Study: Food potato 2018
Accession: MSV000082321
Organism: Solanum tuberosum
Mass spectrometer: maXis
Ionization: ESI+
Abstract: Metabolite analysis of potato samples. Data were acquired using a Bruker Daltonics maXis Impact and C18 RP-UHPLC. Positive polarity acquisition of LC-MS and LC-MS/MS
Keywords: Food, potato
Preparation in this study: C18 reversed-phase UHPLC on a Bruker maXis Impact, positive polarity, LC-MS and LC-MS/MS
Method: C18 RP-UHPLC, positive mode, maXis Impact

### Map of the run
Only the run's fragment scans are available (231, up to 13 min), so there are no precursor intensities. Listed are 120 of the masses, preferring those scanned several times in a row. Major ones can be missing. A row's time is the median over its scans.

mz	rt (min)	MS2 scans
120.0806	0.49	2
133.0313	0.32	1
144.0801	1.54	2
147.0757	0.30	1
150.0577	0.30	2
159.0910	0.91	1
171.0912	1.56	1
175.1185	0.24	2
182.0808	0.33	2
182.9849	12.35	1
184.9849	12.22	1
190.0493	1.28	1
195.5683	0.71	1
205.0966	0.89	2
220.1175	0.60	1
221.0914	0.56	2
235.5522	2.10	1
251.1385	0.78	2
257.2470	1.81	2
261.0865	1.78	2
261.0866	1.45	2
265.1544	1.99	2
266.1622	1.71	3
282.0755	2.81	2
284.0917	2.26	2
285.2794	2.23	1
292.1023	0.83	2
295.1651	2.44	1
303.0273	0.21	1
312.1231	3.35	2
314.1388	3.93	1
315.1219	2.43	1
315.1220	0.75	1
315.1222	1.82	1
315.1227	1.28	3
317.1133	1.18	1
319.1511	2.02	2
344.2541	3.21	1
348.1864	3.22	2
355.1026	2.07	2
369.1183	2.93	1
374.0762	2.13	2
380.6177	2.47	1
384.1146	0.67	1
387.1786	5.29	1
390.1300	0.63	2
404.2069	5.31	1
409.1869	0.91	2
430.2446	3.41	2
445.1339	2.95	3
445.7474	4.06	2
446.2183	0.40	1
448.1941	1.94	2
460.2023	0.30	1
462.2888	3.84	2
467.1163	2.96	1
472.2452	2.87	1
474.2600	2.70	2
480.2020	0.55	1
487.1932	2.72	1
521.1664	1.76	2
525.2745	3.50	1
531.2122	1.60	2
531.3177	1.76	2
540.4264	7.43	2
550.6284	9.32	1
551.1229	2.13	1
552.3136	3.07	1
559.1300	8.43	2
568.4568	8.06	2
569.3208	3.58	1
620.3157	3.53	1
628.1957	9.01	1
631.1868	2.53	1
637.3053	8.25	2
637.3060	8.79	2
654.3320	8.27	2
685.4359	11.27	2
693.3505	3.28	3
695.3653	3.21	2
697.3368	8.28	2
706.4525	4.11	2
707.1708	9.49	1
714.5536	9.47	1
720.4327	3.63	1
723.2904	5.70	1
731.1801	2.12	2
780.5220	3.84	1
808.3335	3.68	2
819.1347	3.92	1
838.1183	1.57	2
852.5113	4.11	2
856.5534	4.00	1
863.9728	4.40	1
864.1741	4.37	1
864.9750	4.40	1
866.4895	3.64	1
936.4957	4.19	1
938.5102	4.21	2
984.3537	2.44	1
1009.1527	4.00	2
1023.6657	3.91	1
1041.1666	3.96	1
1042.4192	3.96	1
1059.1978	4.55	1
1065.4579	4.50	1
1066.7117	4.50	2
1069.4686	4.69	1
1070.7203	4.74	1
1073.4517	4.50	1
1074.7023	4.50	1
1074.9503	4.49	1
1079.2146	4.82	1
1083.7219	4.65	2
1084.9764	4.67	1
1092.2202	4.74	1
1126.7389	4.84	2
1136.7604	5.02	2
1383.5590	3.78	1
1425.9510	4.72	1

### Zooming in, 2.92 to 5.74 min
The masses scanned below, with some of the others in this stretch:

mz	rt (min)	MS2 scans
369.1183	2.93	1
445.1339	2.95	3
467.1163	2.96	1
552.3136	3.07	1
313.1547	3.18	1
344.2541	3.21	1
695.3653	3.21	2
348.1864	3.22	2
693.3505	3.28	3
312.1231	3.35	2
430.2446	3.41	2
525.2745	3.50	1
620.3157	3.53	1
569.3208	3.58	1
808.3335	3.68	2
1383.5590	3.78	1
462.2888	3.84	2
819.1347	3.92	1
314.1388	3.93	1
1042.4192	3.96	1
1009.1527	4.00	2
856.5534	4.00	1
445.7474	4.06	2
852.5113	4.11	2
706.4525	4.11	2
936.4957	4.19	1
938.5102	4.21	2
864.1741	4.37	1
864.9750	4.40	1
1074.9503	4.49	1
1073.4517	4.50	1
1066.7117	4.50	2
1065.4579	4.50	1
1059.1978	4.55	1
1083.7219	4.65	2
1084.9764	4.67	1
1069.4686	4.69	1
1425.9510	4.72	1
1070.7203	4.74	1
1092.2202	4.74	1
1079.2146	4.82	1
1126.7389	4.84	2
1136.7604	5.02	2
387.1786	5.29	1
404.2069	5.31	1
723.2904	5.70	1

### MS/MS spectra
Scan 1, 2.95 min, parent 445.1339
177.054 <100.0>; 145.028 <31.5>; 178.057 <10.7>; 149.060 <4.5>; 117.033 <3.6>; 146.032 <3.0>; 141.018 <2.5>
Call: Ion C19H25O12+, likely [M+H]+ of C19H24O12; structure open. Likely class: Organooxygen compounds.
Annotated peaks:
- 145.028 C9H5O2+
- 149.060 C9H9O2+
- 177.054 C10H9O3+

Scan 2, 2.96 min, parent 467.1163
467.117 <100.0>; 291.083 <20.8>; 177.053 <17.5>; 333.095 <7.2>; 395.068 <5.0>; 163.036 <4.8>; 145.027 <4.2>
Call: Comes out with scan 1, and together they fit one molecule, C19H24O12, as [M+H]+ there and [M+Na]+ here. Likely COc1cc(C=CC(=O)OCC(O)COC2OC(C(=O)O)C(O)C(O)C2O)ccc1O or a close isomer (C19H24O12, [M+Na]+). Likely class: Organooxygen compounds.
Ranked candidates for C19H24O12 [M+Na]+:
- 0.19 COc1cc(C=CC(=O)OCC(O)COC2OC(C(=O)O)C(O)C(O)C2O)ccc1O
- 0.04 COc1cc(C=CC(=O)OCC(CO)OC2OC(C(=O)O)C(O)C(O)C2O)ccc1O (in silico)
- 0.77 none of these
Annotated peaks:
- 145.027 C7H6NaO2+
- 163.036 C7H8NaO3+
- 291.083 C13H16NaO6+
- 467.117 precursor

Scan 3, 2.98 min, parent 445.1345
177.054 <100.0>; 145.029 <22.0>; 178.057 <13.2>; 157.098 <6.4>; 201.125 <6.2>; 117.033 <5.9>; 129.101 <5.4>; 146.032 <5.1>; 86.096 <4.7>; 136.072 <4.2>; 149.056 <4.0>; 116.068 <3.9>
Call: Elutes with scan 2, and together they fit one molecule, C19H24O12, as [M+Na]+ there and [M+H]+ here. Going by this scan only: Formula candidates: C20H21N4O8+, score 0.16. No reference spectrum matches.

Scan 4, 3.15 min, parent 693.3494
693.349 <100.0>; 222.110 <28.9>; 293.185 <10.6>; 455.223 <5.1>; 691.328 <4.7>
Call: Ion C37H49N4O9+, likely [M+H]+ of C37H48N4O9; structure open.
Ranked candidates for C37H48N4O9 [M+H]+:
- 0.46 O=C(C=Cc1ccc(O)c(O)c1)NCCCN(CCCCNCCCNC(=O)CCc1ccc(O)c(O)c1)C(=O)CCc1ccc(O)c(O)c1
- 0.54 none of these
Annotated peaks:
- 293.185 C16H25N2O3+
- 693.349 precursor

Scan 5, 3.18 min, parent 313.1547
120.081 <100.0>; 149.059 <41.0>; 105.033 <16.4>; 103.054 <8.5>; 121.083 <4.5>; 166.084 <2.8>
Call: Tentatively Phe-Phe, NC(Cc1ccccc1)C(=O)NC(Cc1ccccc1)C(=O)O or a related isomer (C18H20N2O3, [M+H]+). Likely class: Carboxylic acids and derivatives.
Annotated peaks:
- 103.054 C8H7+
- 105.033 C7H5O+
- 120.081 C8H10N+
- 149.059 C9H9O2+

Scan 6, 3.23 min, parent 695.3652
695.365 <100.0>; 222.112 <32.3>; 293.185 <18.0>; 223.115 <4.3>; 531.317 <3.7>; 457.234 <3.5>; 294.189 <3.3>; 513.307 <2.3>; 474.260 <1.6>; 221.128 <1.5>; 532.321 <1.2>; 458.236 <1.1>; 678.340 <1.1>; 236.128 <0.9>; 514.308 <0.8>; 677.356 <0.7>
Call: Ion C37H51N4O9+, likely [M+H]+ of C37H50N4O9; structure open. Likely class: Phenols.
Ranked candidates for C37H50N4O9 [M+H]+:
- 0.19 NCCCN(CCCCN(CCCNC(=O)CCc1ccc(O)c(O)c1)C(=O)CCc1ccc(O)c(O)c1)C(=O)CCc1ccc(O)c(O)c1
- 0.19 O=C(CCc1ccc(O)c(O)c1)NCCCNCCCCN(CCCNC(=O)CCc1ccc(O)c(O)c1)C(=O)CCc1ccc(O)c(O)c1 (in silico)
- 0.62 none of these
Annotated peaks:
- 221.128 C12H17N2O2+
- 222.112 C12H16NO3+
- 293.185 C16H25N2O3+
- 695.365 precursor

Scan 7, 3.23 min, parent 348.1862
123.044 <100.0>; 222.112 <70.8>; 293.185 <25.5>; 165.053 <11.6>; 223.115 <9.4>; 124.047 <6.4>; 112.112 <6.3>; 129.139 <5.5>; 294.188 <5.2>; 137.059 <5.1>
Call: Fragments with one fitting formula: 129.139 C7H17N2+, 112.112 C7H14N+. Formula: undetermined. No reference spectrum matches.

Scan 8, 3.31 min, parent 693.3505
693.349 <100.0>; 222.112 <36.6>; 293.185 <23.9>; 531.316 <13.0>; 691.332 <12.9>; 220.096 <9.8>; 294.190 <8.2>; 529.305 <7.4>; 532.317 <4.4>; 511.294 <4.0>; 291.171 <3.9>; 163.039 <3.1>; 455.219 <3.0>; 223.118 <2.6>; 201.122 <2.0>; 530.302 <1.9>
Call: Likely O=C(C=Cc1ccc(O)c(O)c1)NCCCN(CCCCNCCCNC(=O)CCc1ccc(O)c(O)c1)C(=O)CCc1ccc(O)c(O)c1 (C37H48N4O9, [M+H]+). Likely class: Phenols.
Ranked candidates for C37H48N4O9 [M+H]+:
- 0.72 O=C(C=Cc1ccc(O)c(O)c1)NCCCN(CCCCNCCCNC(=O)CCc1ccc(O)c(O)c1)C(=O)CCc1ccc(O)c(O)c1
- 0.28 none of these
Annotated peaks:
- 163.039 C9H7O3+ caffeoyl acylium
- 201.122 C9H17N2O3+
- 220.096 C12H14NO3+
- 222.112 C12H16NO3+
- 293.185 C16H25N2O3+ from *CCCCNCCCNC(=O)CCc1ccc(O)c(O)c1
- 529.305 C33H41N2O4+
- 693.349 precursor

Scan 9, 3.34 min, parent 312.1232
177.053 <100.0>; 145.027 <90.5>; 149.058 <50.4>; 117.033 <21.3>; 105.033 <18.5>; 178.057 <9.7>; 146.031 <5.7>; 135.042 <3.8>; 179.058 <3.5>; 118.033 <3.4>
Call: The ion is C18H18NO4+.
Annotated peaks:
- 105.033 C7H5O+
- 117.033 C8H5O+
- 145.027 C9H5O2+
- 149.058 C9H9O2+
- 177.053 C10H9O3+

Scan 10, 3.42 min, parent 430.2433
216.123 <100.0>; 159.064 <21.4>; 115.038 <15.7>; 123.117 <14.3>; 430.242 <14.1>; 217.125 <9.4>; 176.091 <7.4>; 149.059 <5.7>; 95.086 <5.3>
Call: Likely COC(=O)CCC(=O)OCCN1C(C)(C)CC(OC(=O)CCC(=O)OC)CC1(C)C (C21H35NO8, [M+H]+). Likely class: Carboxylic acids and derivatives.
Ranked candidates for C21H35NO8 [M+H]+:
- 0.77 COC(=O)CCC(=O)OCCN1C(C)(C)CC(OC(=O)CCC(=O)OC)CC1(C)C
- 0.23 none of these
Annotated peaks:
- 95.086 C7H11+
- 115.038 C5H7O3+ from *C(=O)CCC(=O)OC
- 123.117 C9H15+
- 149.059 C9H9O2+
- 159.064 C7H11O4+ from *CCOC(=O)CCC(=O)OC
- 176.091 C7H14NO4+
- 216.123 C10H18NO4+
- 430.242 precursor

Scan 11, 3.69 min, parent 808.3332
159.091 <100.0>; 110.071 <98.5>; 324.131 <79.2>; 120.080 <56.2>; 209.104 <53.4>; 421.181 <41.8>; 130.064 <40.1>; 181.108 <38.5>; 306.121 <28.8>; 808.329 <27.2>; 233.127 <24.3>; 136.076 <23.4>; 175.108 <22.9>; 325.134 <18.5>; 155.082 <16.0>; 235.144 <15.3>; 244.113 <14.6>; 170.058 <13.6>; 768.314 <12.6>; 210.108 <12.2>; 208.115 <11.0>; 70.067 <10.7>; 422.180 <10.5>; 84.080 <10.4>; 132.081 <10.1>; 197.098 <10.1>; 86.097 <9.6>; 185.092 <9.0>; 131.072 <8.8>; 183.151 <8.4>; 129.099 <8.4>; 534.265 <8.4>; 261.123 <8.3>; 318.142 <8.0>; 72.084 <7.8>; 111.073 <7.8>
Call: Fragments with one fitting formula: 132.081 C9H10N+, 130.064 C9H8N+, 120.080 C8H10N+, 86.097 C5H12N+, 84.080 C5H10N+. Often a marker: 130.064 (indole methylene), 120.080 (phenylalanine immonium); isomers are possible. Formula: undetermined. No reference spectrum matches.

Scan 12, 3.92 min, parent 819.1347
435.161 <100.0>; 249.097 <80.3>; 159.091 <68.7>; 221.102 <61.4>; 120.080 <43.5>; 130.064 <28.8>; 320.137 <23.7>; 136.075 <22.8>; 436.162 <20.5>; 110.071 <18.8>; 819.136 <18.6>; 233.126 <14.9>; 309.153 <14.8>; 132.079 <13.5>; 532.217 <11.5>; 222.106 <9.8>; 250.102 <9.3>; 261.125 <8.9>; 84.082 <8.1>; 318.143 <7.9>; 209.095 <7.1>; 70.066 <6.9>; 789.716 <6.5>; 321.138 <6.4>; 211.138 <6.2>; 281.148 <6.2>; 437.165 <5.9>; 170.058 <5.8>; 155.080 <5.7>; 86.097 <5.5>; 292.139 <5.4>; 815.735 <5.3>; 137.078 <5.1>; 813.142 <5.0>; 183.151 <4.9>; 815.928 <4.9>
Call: Fragments with one fitting formula: 159.091 C10H11N2+, 120.080 C8H10N+, 86.097 C5H12N+, 70.066 C4H8N+. Often a marker: 159.091 (tryptophan immonium), 120.080 (phenylalanine immonium); isomers are possible. Formula: undetermined. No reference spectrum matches.

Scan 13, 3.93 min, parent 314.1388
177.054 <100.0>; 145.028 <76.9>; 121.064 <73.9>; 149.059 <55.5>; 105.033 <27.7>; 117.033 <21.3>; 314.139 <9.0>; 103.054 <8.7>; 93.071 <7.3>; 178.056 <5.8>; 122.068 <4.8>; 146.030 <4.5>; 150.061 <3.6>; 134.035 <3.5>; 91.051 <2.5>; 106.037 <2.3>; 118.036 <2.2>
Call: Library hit: feruloyltyramine; C18H19NO4; [M+H]+; C(=CC(=O)NCCc1ccc(O)cc1)c1ccc(O)c(OC)c1. Compound class: Benzenoids / Phenols.
Annotated peaks:
- 103.054 C8H7+
- 117.033 C8H5O+
- 121.064 C8H9O+ from *CCc1ccc(O)cc1
- 145.028 C9H5O2+
- 149.059 C9H9O2+ from *C=Cc1ccc(O)c(OC)c1
- 177.054 C10H9O3+ feruloyl acylium
- 314.139 precursor

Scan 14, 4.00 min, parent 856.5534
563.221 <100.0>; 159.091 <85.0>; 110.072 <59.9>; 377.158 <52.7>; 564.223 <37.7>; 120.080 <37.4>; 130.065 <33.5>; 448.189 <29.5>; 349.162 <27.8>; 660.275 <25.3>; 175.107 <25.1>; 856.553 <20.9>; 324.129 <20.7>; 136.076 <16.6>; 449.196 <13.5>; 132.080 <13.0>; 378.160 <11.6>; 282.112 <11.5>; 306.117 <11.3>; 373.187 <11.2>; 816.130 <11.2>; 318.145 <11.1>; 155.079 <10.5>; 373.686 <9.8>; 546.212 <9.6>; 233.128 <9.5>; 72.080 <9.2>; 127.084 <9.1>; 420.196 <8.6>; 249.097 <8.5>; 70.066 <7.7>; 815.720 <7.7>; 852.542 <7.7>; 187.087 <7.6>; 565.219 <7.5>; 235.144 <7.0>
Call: Fragments with one fitting formula: 136.076 C8H10NO+, 132.080 C9H10N+, 130.065 C9H8N+, 120.080 C8H10N+, 72.080 C4H10N+, 70.066 C4H8N+. Often a marker: 136.076 (tyrosine immonium), 130.065 (indole methylene), 120.080 (phenylalanine immonium); isomers are possible. Formula: undetermined. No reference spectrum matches.

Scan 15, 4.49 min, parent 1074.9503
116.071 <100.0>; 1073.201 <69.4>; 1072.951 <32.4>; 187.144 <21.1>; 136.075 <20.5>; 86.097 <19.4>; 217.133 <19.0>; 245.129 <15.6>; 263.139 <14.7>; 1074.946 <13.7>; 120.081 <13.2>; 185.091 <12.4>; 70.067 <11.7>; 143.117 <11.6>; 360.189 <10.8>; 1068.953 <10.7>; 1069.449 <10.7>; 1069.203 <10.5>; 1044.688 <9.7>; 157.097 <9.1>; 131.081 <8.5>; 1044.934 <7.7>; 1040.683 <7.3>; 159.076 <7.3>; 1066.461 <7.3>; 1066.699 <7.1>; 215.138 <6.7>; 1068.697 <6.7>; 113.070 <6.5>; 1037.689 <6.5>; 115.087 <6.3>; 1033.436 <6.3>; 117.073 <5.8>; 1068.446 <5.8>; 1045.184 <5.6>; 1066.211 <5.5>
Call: Fragments with one fitting formula: 120.081 C8H10N+, 116.071 C5H10NO2+, 115.087 C5H11N2O+, 86.097 C5H12N+. Often a marker: 86.097 (leucine or isoleucine immonium); isomers are possible. Formula: undetermined. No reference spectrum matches.

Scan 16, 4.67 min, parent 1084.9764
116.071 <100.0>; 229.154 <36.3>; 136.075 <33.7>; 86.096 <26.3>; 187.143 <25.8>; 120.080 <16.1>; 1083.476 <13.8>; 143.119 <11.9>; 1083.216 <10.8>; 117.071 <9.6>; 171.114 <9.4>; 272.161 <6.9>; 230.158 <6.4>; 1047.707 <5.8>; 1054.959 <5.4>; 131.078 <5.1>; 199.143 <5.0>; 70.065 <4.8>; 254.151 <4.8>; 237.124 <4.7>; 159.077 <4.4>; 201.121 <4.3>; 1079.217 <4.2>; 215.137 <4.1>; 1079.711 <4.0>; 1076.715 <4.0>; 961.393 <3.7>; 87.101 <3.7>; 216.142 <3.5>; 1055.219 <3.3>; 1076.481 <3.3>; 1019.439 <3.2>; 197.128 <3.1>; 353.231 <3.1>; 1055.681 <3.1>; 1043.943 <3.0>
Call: Fragments with one fitting formula: 120.080 C8H10N+, 116.071 C5H10NO2+, 86.096 C5H12N+. Often a marker: 120.080 (phenylalanine immonium), 86.096 (leucine or isoleucine immonium); isomers are possible. Formula: undetermined. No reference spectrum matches.

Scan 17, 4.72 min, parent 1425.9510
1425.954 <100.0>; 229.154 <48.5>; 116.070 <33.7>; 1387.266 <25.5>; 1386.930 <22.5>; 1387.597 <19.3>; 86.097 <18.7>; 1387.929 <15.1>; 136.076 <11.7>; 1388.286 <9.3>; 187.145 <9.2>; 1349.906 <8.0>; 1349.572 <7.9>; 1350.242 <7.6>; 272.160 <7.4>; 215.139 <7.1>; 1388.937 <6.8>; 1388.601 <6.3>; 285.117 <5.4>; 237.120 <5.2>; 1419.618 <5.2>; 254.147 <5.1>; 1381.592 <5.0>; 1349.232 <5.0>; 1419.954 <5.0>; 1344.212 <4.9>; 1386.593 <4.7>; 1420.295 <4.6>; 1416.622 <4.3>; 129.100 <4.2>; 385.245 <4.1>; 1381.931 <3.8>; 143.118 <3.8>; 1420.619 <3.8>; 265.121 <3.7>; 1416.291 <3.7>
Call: Fragments with one fitting formula: 116.070 C5H10NO2+, 86.097 C5H12N+. Often a marker: 86.097 (leucine or isoleucine immonium); isomers are possible. Formula: undetermined. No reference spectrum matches.

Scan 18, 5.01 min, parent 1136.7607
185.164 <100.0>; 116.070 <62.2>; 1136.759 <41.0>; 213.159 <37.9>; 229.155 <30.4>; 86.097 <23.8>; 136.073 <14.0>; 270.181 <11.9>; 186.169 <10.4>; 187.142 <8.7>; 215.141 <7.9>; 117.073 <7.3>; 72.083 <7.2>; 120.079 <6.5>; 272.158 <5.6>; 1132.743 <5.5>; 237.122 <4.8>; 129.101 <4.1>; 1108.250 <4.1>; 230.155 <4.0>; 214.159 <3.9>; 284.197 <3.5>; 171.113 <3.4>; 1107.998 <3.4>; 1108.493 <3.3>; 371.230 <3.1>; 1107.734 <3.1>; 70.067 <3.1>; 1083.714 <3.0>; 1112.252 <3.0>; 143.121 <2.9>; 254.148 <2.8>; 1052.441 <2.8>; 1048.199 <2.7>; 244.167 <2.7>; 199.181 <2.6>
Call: Fragments with one fitting formula: 116.070 C5H10NO2+, 86.097 C5H12N+. Often a marker: 86.097 (leucine or isoleucine immonium); isomers are possible. Formula: undetermined. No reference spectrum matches.

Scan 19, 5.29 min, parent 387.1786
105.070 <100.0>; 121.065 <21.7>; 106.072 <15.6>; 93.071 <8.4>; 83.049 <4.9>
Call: [M+H]+ of C22H26O6; best candidate, uncertain: Cc1ccc(C2OC3COC(c4ccc(C)cc4)OC3C(C(O)CO)O2)cc1.
Ranked candidates for C22H26O6 [M+H]+:
- 0.64 Cc1ccc(C2OC3COC(c4ccc(C)cc4)OC3C(C(O)CO)O2)cc1
- 0.03 Cc1ccccc1C1OC2COC(c3ccccc3C)OC2C(C(O)CO)O1
- 0.33 none of these
Annotated peaks:
- 83.049 C5H7O+
- 93.071 C7H9+
- 105.070 C8H9+
- 121.065 C8H9O+

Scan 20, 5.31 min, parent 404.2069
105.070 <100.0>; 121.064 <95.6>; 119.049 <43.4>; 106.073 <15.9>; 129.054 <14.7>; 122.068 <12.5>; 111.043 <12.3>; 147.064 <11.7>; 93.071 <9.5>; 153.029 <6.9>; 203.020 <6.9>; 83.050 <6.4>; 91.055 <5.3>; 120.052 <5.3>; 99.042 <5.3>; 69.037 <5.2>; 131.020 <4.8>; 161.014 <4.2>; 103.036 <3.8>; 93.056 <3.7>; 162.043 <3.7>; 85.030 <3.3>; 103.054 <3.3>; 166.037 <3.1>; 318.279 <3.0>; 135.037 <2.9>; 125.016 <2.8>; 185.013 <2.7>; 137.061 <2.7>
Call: Comes out with scan 19, and together they fit one molecule, C22H26O6, as [M+H]+ there and [M+NH4]+ here. The ion is then C22H30NO6+.
Ranked candidates for C22H26O6 [M+NH4]+:
- 0.47 Cc1ccc(C2OC3COC(c4ccc(C)cc4)OC3C(C(O)CO)O2)cc1
- 0.09 Cc1ccc(C2OCC(C(O)C(O)C3COC(c4ccc(C)cc4)O3)O2)cc1
- 0.04 Cc1ccccc1C1OC2COC(c3ccccc3C)OC2C(C(O)CO)O1
- 0.03 Cc1ccc(C2OCC(C3OC(c4ccc(C)cc4)OC3C(O)CO)O2)cc1
- 0.37 none of these
Annotated peaks:
- 83.050 C5H7O+
- 91.055 C7H7+
- 93.071 C7H9+
- 105.070 C8H9+
- 111.043 C6H7O2+
- 119.049 C8H7O+
- 121.064 C8H9O+
- 129.054 C6H9O3+
- 147.064 C6H11O4+

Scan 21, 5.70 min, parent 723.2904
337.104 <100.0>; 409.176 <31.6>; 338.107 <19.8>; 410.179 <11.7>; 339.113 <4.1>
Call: Tentative composition C41H43N2O10+.
Ranked candidates for C41H42N2O10 [M+H]+:
- 0.23 COC(=O)C(Cc1ccccc1)NC(=O)C=Cc1cc(OC)c2c(c1)C(C(=O)NC(Cc1ccccc1)C(=O)OC)C(c1ccc(OC)c(OC)c1)O2
- 0.04 COC(=O)C(Cc1ccccc1)NC(=O)C=Cc1ccc(OC)c2c1C(C(=O)NC(Cc1ccccc1)C(=O)OC)C(c1ccc(OC)c(OC)c1)O2
- 0.73 none of these

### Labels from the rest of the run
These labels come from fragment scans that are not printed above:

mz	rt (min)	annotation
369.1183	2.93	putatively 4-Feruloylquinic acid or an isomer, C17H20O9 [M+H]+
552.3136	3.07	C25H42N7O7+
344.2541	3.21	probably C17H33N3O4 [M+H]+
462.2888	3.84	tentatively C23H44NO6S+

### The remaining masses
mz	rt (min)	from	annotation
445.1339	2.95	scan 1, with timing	probably [M+H]+ of the molecule that gives 467.1163 (C19H24O12)
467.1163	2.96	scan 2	likely COc1cc(C=CC(=O)OCC(O)COC2OC(C(=O)O)C(O)C(O)C2O)ccc1O or an isomer, C19H24O12 [M+Na]+
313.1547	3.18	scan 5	tentatively Phe-Phe or an isomer, C18H20N2O3 [M+H]+
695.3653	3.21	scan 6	probably C37H50N4O9 [M+H]+
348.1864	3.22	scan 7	unknown
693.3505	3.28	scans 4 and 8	likely O=C(C=Cc1ccc(O)c(O)c1)NCCCN(CCCCNCCCNC(=O)CCc1ccc(O)c(O)c1)C(=O)CCc1ccc(O)c(O)c1, C37H48N4O9 [M+H]+
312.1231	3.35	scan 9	C18H18NO4+
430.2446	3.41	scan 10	likely COC(=O)CCC(=O)OCCN1C(C)(C)CC(OC(=O)CCC(=O)OC)CC1(C)C, C21H35NO8 [M+H]+, usually a lab contaminant
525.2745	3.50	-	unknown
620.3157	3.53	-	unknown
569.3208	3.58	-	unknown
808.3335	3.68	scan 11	unknown
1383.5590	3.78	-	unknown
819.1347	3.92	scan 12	unknown
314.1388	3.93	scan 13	putatively feruloyltyramine, C18H19NO4 [M+H]+
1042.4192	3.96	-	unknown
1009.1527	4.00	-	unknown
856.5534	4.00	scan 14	unknown
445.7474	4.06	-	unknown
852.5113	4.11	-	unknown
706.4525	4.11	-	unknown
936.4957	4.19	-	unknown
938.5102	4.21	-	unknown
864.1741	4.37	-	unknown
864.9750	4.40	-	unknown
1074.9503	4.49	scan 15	unknown
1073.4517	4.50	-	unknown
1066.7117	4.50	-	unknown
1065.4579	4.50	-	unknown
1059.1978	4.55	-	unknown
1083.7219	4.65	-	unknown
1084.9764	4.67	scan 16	unknown
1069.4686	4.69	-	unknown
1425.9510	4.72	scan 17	unknown
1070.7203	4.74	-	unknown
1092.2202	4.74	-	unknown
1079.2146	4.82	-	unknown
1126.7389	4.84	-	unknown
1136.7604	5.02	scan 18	unknown
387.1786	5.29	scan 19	tentatively Cc1ccc(C2OC3COC(c4ccc(C)cc4)OC3C(C(O)CO)O2)cc1, C22H26O6 [M+H]+
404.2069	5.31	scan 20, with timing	probably [M+NH4]+ of the molecule that gives 387.1786 (C22H26O6)
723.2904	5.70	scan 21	tentatively C41H43N2O10+

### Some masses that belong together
- At 2.96 min, 2 masses probably come from one molecule, likely COc1cc(C=CC(=O)OCC(O)COC2OC(C(=O)O)C(O)C(O)C2O)ccc1O or an isomer (C19H24O12): 467.1163 [M+Na]+ and 445.1339 [M+H]+.
- At 5.29 min, 2 masses probably come from one molecule, tentatively Cc1ccc(C2OC3COC(c4ccc(C)cc4)OC3C(C(O)CO)O2)cc1 (C22H26O6): 387.1786 [M+H]+ and 404.2069 [M+NH4]+.